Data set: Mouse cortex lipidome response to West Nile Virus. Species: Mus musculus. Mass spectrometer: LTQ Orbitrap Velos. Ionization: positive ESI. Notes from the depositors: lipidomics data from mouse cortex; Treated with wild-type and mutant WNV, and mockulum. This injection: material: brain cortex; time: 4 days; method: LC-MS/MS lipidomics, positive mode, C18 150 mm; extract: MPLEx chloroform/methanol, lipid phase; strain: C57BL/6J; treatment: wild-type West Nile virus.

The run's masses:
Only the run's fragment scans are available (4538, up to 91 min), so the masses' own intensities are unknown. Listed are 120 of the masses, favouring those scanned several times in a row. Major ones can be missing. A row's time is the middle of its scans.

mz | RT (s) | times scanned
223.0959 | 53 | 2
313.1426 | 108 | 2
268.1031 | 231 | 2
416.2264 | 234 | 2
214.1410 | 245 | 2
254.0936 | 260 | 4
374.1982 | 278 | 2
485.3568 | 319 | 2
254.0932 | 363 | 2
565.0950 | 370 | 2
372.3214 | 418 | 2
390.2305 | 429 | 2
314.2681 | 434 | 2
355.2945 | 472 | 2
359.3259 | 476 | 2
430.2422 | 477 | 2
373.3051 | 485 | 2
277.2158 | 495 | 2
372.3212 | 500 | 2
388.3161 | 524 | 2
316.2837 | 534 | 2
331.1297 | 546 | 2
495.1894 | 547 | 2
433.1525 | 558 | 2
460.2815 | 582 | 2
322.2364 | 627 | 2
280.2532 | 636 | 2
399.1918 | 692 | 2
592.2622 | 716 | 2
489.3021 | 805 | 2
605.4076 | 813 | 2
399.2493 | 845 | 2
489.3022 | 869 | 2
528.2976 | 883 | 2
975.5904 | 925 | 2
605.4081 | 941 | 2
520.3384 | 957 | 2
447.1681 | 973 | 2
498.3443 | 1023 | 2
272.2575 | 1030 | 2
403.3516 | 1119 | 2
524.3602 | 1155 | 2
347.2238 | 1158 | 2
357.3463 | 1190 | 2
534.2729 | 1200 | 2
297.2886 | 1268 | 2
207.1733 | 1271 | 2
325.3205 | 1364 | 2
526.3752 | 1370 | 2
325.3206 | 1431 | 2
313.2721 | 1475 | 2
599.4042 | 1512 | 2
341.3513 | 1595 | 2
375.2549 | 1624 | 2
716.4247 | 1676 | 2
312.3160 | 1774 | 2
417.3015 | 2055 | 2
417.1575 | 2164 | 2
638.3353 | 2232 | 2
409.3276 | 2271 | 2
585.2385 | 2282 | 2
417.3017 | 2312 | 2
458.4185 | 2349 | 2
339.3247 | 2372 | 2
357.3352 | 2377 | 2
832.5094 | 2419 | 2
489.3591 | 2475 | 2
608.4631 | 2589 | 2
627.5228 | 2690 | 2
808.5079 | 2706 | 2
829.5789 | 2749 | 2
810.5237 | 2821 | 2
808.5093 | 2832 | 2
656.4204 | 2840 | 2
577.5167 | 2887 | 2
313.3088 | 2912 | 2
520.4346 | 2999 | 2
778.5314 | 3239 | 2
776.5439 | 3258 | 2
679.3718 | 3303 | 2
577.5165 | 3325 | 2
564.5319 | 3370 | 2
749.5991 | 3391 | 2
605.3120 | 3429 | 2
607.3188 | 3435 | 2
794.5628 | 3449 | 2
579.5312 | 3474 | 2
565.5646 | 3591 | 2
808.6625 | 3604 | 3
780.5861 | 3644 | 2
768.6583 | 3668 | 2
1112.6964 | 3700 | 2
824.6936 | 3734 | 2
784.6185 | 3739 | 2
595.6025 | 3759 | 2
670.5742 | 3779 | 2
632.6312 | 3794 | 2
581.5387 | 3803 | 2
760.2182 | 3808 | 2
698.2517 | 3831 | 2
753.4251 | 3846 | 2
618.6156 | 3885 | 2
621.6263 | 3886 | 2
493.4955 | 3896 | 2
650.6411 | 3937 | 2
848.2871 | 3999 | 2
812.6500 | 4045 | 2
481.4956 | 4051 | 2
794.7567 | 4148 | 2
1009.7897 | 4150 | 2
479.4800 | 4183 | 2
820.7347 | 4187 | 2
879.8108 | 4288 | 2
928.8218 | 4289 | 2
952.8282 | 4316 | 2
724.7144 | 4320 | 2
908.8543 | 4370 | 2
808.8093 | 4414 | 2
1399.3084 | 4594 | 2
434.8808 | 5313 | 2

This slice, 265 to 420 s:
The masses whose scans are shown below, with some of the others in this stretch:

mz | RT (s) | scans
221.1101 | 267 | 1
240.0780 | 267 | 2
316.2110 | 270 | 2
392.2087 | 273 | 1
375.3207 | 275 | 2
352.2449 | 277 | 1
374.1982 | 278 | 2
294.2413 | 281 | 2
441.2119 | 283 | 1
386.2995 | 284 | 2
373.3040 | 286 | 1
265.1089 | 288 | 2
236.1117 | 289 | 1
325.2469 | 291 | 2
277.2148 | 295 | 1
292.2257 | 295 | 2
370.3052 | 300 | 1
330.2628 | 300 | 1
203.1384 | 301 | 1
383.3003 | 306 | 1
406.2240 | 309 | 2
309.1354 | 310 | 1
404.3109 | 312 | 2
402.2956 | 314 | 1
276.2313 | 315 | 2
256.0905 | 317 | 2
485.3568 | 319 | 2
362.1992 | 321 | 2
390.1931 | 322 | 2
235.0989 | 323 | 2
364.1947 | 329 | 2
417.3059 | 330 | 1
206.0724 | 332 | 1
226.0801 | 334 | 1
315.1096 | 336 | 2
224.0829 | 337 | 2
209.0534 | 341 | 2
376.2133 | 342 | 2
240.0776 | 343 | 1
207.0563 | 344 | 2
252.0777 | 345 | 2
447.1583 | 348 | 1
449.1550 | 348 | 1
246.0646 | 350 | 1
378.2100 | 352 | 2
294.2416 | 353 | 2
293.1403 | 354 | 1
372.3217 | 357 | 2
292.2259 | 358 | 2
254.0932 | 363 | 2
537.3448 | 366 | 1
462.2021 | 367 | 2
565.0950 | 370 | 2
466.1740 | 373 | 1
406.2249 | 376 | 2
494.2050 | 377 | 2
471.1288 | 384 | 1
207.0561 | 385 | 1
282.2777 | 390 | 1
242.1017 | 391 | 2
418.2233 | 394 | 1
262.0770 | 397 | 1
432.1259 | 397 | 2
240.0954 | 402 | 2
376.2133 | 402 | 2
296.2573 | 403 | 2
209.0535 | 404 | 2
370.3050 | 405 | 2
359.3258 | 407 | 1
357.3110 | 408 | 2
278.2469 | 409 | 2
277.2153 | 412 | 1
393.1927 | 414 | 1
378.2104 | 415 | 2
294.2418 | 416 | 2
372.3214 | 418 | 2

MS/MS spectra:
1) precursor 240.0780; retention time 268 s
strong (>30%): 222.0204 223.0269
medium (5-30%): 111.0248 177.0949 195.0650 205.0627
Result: Ion formula C12H15ClNO2+; adduct and structure open. A better scan would help confirm this. Much of the strong signal is not assigned to this ion.

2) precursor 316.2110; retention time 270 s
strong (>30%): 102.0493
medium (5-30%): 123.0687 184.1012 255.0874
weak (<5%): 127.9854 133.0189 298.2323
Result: Best ion formula, uncertain: C16H30NO5+. A better scan would help confirm this. Much of the strong signal is not assigned to this ion.

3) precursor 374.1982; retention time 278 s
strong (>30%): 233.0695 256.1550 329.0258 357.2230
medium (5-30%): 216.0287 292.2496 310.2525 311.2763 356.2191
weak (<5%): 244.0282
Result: Best ion formula, uncertain: C21H29ClN3O+. A better scan would help confirm this.

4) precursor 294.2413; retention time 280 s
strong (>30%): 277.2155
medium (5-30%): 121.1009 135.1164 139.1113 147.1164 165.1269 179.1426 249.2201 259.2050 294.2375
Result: Ion formula C18H32NO2+; adduct and structure open.
Peak formulas, by exact mass: m/z 277.2155 C18H29O2+ (NH3 lost); m/z 259.2050 C18H27O+ (H2O + NH3 lost); m/z 249.2201 C17H29O+ (CH3NO lost); m/z 179.1426 C12H19O+; m/z 165.1269 C11H17O+; m/z 147.1164 C11H15+; m/z 139.1113 C9H15O+; m/z 135.1164 C10H15+; m/z 121.1009 C9H13+

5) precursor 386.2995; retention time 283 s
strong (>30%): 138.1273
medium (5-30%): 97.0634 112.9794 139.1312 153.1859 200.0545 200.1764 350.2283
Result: Ranked ion formulas (unconfirmed): C20H40N3O4+ 0.14. Low-mass fragments fit 138.1273 C9H16N+.

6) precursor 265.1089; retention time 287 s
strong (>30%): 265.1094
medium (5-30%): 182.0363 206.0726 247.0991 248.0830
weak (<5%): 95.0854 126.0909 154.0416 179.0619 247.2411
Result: Ion formula C14H18ClN2O+; adduct and structure open.
Peak formulas, by exact mass: m/z 265.1094 C14H18ClN2O+ precursor; m/z 248.0830 C14H15ClNO+ (NH3 lost); m/z 247.0991 C14H16ClN2+ (H2O lost); m/z 206.0726 C12H13ClN+ (C2H5NO lost); m/z 182.0363 C9H9ClNO+ (C5H9N lost); m/z 179.0619 C11H12Cl+ (C3H6N2O lost); m/z 154.0416 C8H9ClN+; m/z 126.0909 C7H12NO+; m/z 95.0854 C7H11+

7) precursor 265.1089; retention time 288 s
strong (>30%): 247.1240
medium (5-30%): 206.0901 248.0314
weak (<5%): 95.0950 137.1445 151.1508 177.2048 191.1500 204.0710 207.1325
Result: Ion formula C14H18ClN2O+; adduct and structure open. A better scan would help confirm this. Much of the strong signal is not assigned to this ion.

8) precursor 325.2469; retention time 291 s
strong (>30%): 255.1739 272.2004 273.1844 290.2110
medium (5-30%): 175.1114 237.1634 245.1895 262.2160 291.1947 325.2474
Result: Best ion formula, uncertain: C18H33N2O3+. This spectrum alone may not be enough to confirm it.
Peak formulas, by exact mass: m/z 325.2474 C18H33N2O3+ precursor; m/z 290.2110 C18H28NO2+ (H2O + NH3 lost); m/z 272.2004 C18H26NO+ (2 H2O + NH3 lost); m/z 262.2160 C17H28NO+ (CH5NO2 lost); m/z 245.1895 C17H25O+; m/z 175.1114 C12H15O+

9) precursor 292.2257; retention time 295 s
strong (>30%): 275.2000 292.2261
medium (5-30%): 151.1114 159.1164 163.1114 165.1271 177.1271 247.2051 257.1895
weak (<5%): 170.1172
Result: Ion formula C18H30NO2+; adduct and structure open.
Peak formulas, by exact mass: m/z 292.2261 C18H30NO2+ precursor; m/z 275.2000 C18H27O2+ (NH3 lost); m/z 257.1895 C18H25O+ (H2O + NH3 lost); m/z 247.2051 C17H27O+ (CH3NO lost); m/z 177.1271 C12H17O+; m/z 170.1172 C9H16NO2+; m/z 165.1271 C11H17O+; m/z 163.1114 C11H15O+; m/z 159.1164 C12H15+; m/z 151.1114 C10H15O+

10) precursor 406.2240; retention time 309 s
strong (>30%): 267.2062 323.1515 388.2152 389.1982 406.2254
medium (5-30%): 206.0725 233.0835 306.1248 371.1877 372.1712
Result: Ion C22H33ClN3O2+, likely [M+H]+ of C22H32ClN3O2; structure open.
Peak formulas, by exact mass: m/z 406.2254 C22H33ClN3O2+ precursor; m/z 389.1982 C22H30ClN2O2+ (NH3 lost); m/z 388.2152 C22H31ClN3O+ (H2O lost); m/z 371.1877 C22H28ClN2O+ (H2O + NH3 lost); m/z 323.1515 C17H24ClN2O2+ (C5H9N lost); m/z 306.1248 C17H21ClNO2+; m/z 267.2062 C15H27N2O2+; m/z 233.0835 C13H14ClN2+; m/z 206.0725 C12H13ClN+

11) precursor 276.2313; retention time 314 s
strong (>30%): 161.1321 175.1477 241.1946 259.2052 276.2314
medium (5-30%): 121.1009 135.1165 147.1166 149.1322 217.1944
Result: Ion formula C18H30NO+; adduct and structure open.
Peak formulas, by exact mass: m/z 276.2314 C18H30NO+ precursor; m/z 259.2052 C18H27O+ (NH3 lost); m/z 241.1946 C18H25+ (H2O + NH3 lost); m/z 217.1944 C16H25+ (C2H5NO lost); m/z 175.1477 C13H19+; m/z 161.1321 C12H17+; m/z 149.1322 C11H17+; m/z 147.1166 C11H15+; m/z 135.1165 C10H15+; m/z 121.1009 C9H13+

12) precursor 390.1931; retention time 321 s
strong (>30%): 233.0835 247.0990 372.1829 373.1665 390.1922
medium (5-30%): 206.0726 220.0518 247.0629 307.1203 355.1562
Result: Ion C21H29ClN3O2+, likely [M+H]+ of C21H28ClN3O2; structure open.
Peak formulas, by exact mass: m/z 390.1922 C21H29ClN3O2+ precursor; m/z 373.1665 C21H26ClN2O2+ (NH3 lost); m/z 372.1829 C21H27ClN3O+ (H2O lost); m/z 355.1562 C21H24ClN2O+ (H2O + NH3 lost); m/z 307.1203 C16H20ClN2O2+ (C5H9N lost); m/z 247.0990 C14H16ClN2+; m/z 247.0629 C13H12ClN2O+; m/z 233.0835 C13H14ClN2+; m/z 220.0518 C12H11ClNO+; m/z 206.0726 C12H13ClN+

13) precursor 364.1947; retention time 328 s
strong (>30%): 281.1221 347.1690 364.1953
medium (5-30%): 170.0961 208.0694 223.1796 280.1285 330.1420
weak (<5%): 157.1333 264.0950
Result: Ranked ion formulas (unconfirmed): C15H27N5NaO4+ 0.36. Mass differences fit NH3 to 347.1690. Low-mass fragments fit 170.0961 C12H12N+, 157.1333 C8H17N2O+.

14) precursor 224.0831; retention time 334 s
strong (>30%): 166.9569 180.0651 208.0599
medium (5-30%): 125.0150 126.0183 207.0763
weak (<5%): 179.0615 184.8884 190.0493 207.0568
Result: Best ion formula, uncertain: C12H15ClNO+. Much of the strong signal is not assigned to this ion.

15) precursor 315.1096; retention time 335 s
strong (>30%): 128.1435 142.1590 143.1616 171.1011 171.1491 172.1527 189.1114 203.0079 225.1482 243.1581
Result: Low-mass fragments fit 171.1491 C9H19N2O+, 128.1435 C8H18N+.

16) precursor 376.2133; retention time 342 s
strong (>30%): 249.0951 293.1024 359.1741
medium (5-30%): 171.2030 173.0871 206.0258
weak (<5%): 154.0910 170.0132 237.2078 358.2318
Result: Best ion formula, uncertain: C21H31ClN3O+. A better scan would help confirm this.

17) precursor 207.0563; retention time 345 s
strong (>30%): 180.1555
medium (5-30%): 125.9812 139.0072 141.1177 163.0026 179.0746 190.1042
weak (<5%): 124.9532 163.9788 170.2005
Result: Ion formula C12H12ClO+; adduct and structure open. A better scan would help confirm this. Much of the strong signal is not assigned to this ion.

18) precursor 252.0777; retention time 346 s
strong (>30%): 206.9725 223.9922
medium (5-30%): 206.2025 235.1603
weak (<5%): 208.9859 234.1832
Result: Ion formula C13H15ClNO2+; adduct and structure open. A better scan would help confirm this. Much of the strong signal is not assigned to this ion.

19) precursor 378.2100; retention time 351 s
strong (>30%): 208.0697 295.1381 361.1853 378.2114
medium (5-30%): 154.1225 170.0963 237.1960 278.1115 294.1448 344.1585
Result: Mass differences fit NH3 to 361.1853. Low-mass fragments fit 170.0963 C12H12N+, 154.1225 C9H16NO+.

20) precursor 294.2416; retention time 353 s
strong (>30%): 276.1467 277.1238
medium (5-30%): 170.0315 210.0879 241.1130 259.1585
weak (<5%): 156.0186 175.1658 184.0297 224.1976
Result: Ion formula C18H32NO2+; adduct and structure open. A better scan would help confirm this. Much of the strong signal is not assigned to this ion.

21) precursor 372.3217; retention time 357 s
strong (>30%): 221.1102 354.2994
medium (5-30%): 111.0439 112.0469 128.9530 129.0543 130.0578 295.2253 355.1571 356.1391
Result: Low-mass fragments fit 129.0543 C6H9O3+, 111.0439 C6H7O2+.

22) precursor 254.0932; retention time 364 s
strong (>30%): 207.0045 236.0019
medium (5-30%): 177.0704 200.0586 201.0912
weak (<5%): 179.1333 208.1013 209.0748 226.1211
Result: Ion formula C13H17ClNO2+; adduct and structure open. A better scan would help confirm this. Much of the strong signal is not assigned to this ion.

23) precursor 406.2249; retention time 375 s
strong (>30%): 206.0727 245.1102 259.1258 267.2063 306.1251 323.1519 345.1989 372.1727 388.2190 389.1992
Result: Mass differences fit NH3 to 389.1992.

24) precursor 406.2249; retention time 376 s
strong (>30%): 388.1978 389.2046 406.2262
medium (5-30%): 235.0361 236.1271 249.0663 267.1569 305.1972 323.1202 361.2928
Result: Ion formula C22H33ClN3O2+; adduct and structure open. A better scan would help confirm this. Much of the strong signal is not assigned to this ion.

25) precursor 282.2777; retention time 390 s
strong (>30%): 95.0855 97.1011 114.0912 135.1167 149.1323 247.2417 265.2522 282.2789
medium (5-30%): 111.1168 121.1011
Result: Tentatively the lipid FA 18:1 amide (C18H35NO, [M+H]+).
Peak formulas, by exact mass: m/z 282.2789 C18H36NO+ precursor; m/z 265.2522 C18H33O+ (NH3 lost); m/z 247.2417 C18H31+ (H2O + NH3 lost); m/z 149.1323 C11H17+; m/z 135.1167 C10H15+; m/z 121.1011 C9H13+; m/z 114.0912 C6H12NO+; m/z 111.1168 C8H15+; m/z 97.1011 C7H13+; m/z 95.0855 C7H11+

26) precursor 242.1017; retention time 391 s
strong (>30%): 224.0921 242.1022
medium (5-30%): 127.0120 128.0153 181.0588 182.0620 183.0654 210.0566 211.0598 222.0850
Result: Best ion formula, uncertain: C11H16NO5+. A better scan would help confirm this.
Peak formulas, by exact mass: m/z 242.1022 C11H16NO5+ precursor; m/z 224.0921 C11H14NO4+ (H2O lost); m/z 211.0598 C10H11O5+ (CH5N lost); m/z 183.0654 C9H11O4+ (C2H5NO lost)

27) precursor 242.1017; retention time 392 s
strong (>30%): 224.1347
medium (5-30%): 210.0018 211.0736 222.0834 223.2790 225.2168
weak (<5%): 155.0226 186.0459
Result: Best ion formula, uncertain: C11H16NO5+. A better scan would help confirm this. Much of the strong signal is not assigned to this ion.

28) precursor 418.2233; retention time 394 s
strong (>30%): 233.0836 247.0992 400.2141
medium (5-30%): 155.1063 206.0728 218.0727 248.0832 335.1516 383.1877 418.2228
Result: Ion C23H33ClN3O2+, likely [M+H]+ of C23H32ClN3O2; structure open.
Peak formulas, by exact mass: m/z 418.2228 C23H33ClN3O2+ precursor; m/z 400.2141 C23H31ClN3O+ (H2O lost); m/z 383.1877 C23H28ClN2O+ (H2O + NH3 lost); m/z 335.1516 C18H24ClN2O2+ (C5H9N lost); m/z 248.0832 C14H15ClNO+; m/z 247.0992 C14H16ClN2+; m/z 233.0836 C13H14ClN2+; m/z 218.0727 C13H13ClN+; m/z 206.0728 C12H13ClN+; m/z 155.1063 C9H15O2+

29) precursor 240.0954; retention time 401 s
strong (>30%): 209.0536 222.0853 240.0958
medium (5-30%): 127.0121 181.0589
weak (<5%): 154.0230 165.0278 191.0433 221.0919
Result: Mass differences fit H2O to 222.0853, CH5N to 209.0536.

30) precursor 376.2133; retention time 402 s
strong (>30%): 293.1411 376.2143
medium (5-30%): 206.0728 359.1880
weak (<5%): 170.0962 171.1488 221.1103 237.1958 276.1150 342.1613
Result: Ion C21H31ClN3O+, likely [M+H]+ of C21H30ClN3O; structure open.
Peak formulas, by exact mass: m/z 376.2143 C21H31ClN3O+ precursor; m/z 359.1880 C21H28ClN2O+ (NH3 lost); m/z 293.1411 C16H22ClN2O+ (C5H9N lost); m/z 237.1958 C14H25N2O+; m/z 206.0728 C12H13ClN+; m/z 171.1488 C9H19N2O+; m/z 170.0962 C12H12N+

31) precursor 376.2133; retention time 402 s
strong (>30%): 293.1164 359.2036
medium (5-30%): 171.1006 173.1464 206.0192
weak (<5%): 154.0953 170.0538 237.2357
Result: Best ion formula, uncertain: C21H31ClN3O+. A better scan would help confirm this. Much of the strong signal is not assigned to this ion.

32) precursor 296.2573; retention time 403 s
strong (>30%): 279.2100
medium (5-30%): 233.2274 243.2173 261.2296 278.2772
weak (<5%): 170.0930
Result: Best ion formula, uncertain: C18H34NO2+. Another ion of the same compound would help confirm this. Much of the strong signal is not assigned to this ion.

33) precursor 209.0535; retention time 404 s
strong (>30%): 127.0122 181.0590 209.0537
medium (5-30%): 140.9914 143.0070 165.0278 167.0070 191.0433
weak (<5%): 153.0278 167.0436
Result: Best ion formula, uncertain: C12H12ClO+. What was isolated is the M+2 isotope of that ion.

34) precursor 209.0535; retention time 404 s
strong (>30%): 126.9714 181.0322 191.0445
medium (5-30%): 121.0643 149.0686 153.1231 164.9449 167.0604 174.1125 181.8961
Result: Mass differences fit H2O to 191.0445.

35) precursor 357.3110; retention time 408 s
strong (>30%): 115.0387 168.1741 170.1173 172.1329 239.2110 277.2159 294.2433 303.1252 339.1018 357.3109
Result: Best ion formula, uncertain: C20H41N2O3+.
Peak formulas, by exact mass: m/z 357.3109 C20H41N2O3+ precursor; m/z 294.2433 C18H32NO2+; m/z 239.2110 C14H27N2O+; m/z 172.1329 C9H18NO2+; m/z 170.1173 C9H16NO2+; m/z 168.1741 C11H22N+; m/z 115.0387 C5H7O3+

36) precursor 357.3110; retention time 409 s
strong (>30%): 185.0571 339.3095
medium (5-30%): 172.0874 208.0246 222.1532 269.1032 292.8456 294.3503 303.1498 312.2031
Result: Best ion formula, uncertain: C20H41N2O3+. A better scan would help confirm this. Much of the strong signal is not assigned to this ion.

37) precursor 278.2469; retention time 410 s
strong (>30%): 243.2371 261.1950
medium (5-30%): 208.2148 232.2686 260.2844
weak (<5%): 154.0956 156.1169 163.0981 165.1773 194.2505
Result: Ion formula C18H32NO+; adduct and structure open. A better scan would help confirm this. Much of the strong signal is not assigned to this ion.

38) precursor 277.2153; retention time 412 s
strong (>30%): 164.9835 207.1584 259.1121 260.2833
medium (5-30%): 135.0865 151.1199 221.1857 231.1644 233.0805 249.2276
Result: Ion formula C18H29O2+; adduct and structure open. A better scan would help confirm this. Much of the strong signal is not assigned to this ion.

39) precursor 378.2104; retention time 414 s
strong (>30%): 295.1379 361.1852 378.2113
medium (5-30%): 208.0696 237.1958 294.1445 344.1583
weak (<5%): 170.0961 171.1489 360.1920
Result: Ranked ion formulas (unconfirmed): C16H29N5NaO4+ 0.18. Mass differences fit NH3 to 361.1852. Low-mass fragments fit 171.1489 C9H19N2O+, 170.0961 C12H12N+.

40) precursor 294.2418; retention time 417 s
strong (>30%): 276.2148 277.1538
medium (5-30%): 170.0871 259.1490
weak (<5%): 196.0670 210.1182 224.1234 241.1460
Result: Ion formula C18H32NO2+; adduct and structure open. A better scan would help confirm this. Much of the strong signal is not assigned to this ion.

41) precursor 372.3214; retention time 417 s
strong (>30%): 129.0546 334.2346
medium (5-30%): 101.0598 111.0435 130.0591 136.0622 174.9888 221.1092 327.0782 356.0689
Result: Low-mass fragments fit 129.0546 C6H9O3+, 101.0598 C5H9O2+.

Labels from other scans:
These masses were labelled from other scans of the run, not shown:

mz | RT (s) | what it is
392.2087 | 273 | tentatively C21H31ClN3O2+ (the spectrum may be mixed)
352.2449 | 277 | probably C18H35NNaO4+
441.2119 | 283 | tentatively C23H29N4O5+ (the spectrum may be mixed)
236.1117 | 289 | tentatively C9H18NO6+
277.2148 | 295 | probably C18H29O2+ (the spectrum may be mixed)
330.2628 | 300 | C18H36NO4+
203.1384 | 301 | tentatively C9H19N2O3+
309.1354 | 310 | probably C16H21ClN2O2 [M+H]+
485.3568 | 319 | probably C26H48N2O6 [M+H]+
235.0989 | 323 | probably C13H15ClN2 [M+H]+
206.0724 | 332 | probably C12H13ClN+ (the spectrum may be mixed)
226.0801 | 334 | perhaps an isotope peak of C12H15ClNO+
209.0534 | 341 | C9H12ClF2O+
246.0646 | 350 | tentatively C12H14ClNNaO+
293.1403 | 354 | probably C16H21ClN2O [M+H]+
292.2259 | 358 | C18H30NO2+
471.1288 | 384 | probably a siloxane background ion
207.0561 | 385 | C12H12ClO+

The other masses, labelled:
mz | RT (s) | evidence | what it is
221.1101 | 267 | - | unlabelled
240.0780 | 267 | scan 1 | probably C12H15ClNO2+ (the spectrum may be mixed)
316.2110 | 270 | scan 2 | tentatively C16H30NO5+ (the spectrum may be mixed)
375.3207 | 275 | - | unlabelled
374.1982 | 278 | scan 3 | tentatively C21H29ClN3O+
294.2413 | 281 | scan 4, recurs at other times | C18H32NO2+ (perhaps background, or a peak's tail)
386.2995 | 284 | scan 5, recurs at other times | unlabelled (perhaps background, or a peak's tail)
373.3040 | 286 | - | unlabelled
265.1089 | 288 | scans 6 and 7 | C14H18ClN2O+
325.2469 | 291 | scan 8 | tentatively C18H33N2O3+
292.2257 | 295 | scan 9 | C18H30NO2+
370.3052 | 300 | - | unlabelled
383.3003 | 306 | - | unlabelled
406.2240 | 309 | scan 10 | probably C22H32ClN3O2 [M+H]+
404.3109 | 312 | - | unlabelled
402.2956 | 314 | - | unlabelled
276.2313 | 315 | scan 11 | C18H30NO+
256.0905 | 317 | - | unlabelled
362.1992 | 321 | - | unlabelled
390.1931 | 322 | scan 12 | probably C21H28ClN3O2 [M+H]+
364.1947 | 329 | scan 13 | unlabelled
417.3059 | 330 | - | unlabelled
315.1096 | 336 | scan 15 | unlabelled
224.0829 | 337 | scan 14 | tentatively C12H15ClNO+ (the spectrum may be mixed)
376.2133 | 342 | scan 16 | tentatively C21H31ClN3O+
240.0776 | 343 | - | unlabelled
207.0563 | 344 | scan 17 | probably C12H12ClO+ (the spectrum may be mixed)
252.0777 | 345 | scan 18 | probably C13H15ClNO2+ (the spectrum may be mixed)
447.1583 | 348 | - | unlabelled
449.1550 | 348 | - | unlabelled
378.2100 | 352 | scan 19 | unlabelled
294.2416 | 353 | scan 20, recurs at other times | probably C18H32NO2+ (the spectrum may be mixed) (perhaps background, or a peak's tail)
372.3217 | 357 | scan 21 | unlabelled
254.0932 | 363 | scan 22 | probably C13H17ClNO2+ (the spectrum may be mixed)
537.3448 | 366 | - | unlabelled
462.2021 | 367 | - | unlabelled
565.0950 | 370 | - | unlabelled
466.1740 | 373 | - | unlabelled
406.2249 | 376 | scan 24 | probably C22H33ClN3O2+ (the spectrum may be mixed)
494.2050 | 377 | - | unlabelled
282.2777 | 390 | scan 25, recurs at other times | tentatively FA 18:1 amide, C18H35NO [M+H]+, usually a lab contaminant (perhaps background, or a peak's tail)
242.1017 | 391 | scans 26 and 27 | tentatively C11H16NO5+
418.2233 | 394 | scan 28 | probably C23H32ClN3O2 [M+H]+
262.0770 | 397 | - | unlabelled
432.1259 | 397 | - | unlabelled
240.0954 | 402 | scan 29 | unlabelled
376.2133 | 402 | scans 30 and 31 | probably C21H30ClN3O [M+H]+
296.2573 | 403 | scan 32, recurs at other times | tentatively C18H34NO2+ (the spectrum may be mixed) (perhaps background, or a peak's tail)
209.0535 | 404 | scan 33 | perhaps an isotope peak of C12H12ClO+
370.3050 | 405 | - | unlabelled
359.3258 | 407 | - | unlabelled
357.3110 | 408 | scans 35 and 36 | tentatively C20H41N2O3+
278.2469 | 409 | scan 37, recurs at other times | probably C18H32NO+ (the spectrum may be mixed) (perhaps background, or a peak's tail)
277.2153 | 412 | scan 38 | probably C18H29O2+ (the spectrum may be mixed)
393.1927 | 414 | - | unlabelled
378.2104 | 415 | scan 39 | unlabelled
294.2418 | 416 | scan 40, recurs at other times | probably C18H32NO2+ (the spectrum may be mixed) (perhaps background, or a peak's tail)
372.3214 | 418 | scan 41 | unlabelled